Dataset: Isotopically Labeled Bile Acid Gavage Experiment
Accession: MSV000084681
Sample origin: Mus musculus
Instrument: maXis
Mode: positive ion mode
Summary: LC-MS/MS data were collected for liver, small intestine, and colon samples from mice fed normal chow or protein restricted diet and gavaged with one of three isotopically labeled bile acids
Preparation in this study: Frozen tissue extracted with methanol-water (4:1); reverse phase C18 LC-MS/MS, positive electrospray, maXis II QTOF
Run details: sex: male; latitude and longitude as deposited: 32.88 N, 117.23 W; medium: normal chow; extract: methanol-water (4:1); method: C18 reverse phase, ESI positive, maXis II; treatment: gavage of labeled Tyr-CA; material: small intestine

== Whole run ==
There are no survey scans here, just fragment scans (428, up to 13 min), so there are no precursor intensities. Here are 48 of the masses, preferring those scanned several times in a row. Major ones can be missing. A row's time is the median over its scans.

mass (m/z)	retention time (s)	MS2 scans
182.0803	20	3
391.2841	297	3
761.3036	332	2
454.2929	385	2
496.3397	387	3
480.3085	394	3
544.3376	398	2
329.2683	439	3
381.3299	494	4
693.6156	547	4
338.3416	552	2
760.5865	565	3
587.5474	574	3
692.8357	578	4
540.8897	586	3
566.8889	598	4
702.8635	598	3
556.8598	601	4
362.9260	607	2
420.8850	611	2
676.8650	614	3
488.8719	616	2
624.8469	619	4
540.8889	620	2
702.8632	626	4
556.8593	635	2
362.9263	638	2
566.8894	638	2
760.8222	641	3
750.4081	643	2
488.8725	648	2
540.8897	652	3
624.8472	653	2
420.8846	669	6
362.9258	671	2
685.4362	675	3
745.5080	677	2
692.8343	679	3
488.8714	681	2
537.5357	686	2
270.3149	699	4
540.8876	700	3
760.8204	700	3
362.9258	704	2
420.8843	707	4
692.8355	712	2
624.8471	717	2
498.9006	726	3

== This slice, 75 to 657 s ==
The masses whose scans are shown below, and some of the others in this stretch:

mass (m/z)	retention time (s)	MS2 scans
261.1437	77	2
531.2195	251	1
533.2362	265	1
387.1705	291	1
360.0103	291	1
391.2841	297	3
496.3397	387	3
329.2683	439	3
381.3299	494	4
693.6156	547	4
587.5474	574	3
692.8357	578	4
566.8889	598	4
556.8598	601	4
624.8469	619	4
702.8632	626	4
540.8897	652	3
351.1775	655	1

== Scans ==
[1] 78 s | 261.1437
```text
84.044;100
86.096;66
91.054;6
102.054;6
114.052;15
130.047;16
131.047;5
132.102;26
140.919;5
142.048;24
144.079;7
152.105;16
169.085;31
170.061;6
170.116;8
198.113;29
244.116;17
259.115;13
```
Likely gamma-Glutamylleucine, CC(C)CC(NC(=O)CCC(N)C(=O)O)C(=O)O or a close isomer (C11H20N2O5, [M+H]+). Confidence 0.90.
Chance of each structure for C11H20N2O5 [M+H]+: gamma-Glutamylleucine, CC(C)CC(NC(=O)CCC(N)C(=O)O)C(=O)O: 47% | gamma-Glu-Ile, CCC(C)C(NC(=O)CCC(N)C(=O)O)C(=O)O: 5% | CC(C)CC(NC(CCC(N)=O)C(=O)O)C(=O)O: 4% | Glu-Leu, CC(C)CC(NC(=O)C(N)CCC(=O)O)C(=O)O: 3% | other: 41%
Peaks: 244.116 = C11H18NO5+ | 170.116 = C9H16NO2+ | 169.085 = C9H13O3+ | 132.102 = C6H14NO2+ | 131.047 = C9H7O+ | 102.054 = C4H8NO2+ | 91.054 = C7H7+ | 86.096 = C5H12N+ | 84.044 = C4H6NO+

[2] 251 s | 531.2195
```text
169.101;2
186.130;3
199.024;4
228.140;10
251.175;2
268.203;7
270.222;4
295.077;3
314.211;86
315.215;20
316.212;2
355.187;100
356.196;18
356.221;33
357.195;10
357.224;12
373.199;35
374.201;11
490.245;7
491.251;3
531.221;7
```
Best ion formula, uncertain: C26H36NaO10+. Confidence 0.59.
Peaks: 531.221 = precursor | 373.199 = C22H29O5+ | 356.196 = C22H28O4+• | 355.187 = C20H28NaO4+

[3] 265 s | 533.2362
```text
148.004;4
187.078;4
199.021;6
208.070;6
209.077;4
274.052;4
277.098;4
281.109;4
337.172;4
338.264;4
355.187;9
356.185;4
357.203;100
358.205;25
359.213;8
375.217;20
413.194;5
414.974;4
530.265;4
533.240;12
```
Best ion formula, uncertain: C26H38NaO10+. Confidence 0.73.
Peaks: 413.194 = C24H29O6+ | 357.203 = C22H29O4+ | 199.021 = C6H8NaO6+

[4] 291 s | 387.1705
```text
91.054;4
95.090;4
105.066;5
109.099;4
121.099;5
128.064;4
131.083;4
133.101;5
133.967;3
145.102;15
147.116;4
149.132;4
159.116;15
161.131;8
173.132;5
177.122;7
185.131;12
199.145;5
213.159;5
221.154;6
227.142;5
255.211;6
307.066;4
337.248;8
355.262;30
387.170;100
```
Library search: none. No formula scored well. Low-mass fragments fit 173.132 C13H17+, 161.131 C12H17+, 159.116 C12H15+, 149.132 C11H17+, 147.116 C11H15+, 133.101 C10H13+.

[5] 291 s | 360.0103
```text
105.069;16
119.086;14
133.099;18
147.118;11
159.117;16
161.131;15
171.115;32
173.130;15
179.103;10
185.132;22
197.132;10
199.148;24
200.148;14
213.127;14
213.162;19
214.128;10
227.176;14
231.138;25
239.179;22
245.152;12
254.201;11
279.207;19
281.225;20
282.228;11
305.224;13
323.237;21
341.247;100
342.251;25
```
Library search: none. No formula scored well. Low-mass fragments fit 105.069 C8H9+.

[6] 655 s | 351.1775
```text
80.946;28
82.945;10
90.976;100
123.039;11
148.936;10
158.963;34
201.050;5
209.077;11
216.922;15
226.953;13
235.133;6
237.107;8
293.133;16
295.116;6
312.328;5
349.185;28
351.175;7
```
Best ion formula, uncertain: C17H28NaO6+. This spectrum alone may not be enough to confirm it. Much of the strong signal is not assigned to this ion.

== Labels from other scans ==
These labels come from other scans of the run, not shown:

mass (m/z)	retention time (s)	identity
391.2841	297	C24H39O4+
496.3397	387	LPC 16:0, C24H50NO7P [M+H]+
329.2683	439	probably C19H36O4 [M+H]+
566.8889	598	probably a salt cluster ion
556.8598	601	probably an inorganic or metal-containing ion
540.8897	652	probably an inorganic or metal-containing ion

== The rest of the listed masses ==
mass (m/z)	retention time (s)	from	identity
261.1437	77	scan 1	likely gamma-Glutamylleucine or an isomer, C11H20N2O5 [M+H]+
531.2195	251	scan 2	tentatively C26H36NaO10+
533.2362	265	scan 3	tentatively C26H38NaO10+
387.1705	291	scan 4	unknown
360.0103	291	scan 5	unknown
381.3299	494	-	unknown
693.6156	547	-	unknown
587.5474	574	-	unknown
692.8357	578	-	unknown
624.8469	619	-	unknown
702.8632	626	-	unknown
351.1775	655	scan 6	tentatively C17H28NaO6+ (the spectrum may be mixed)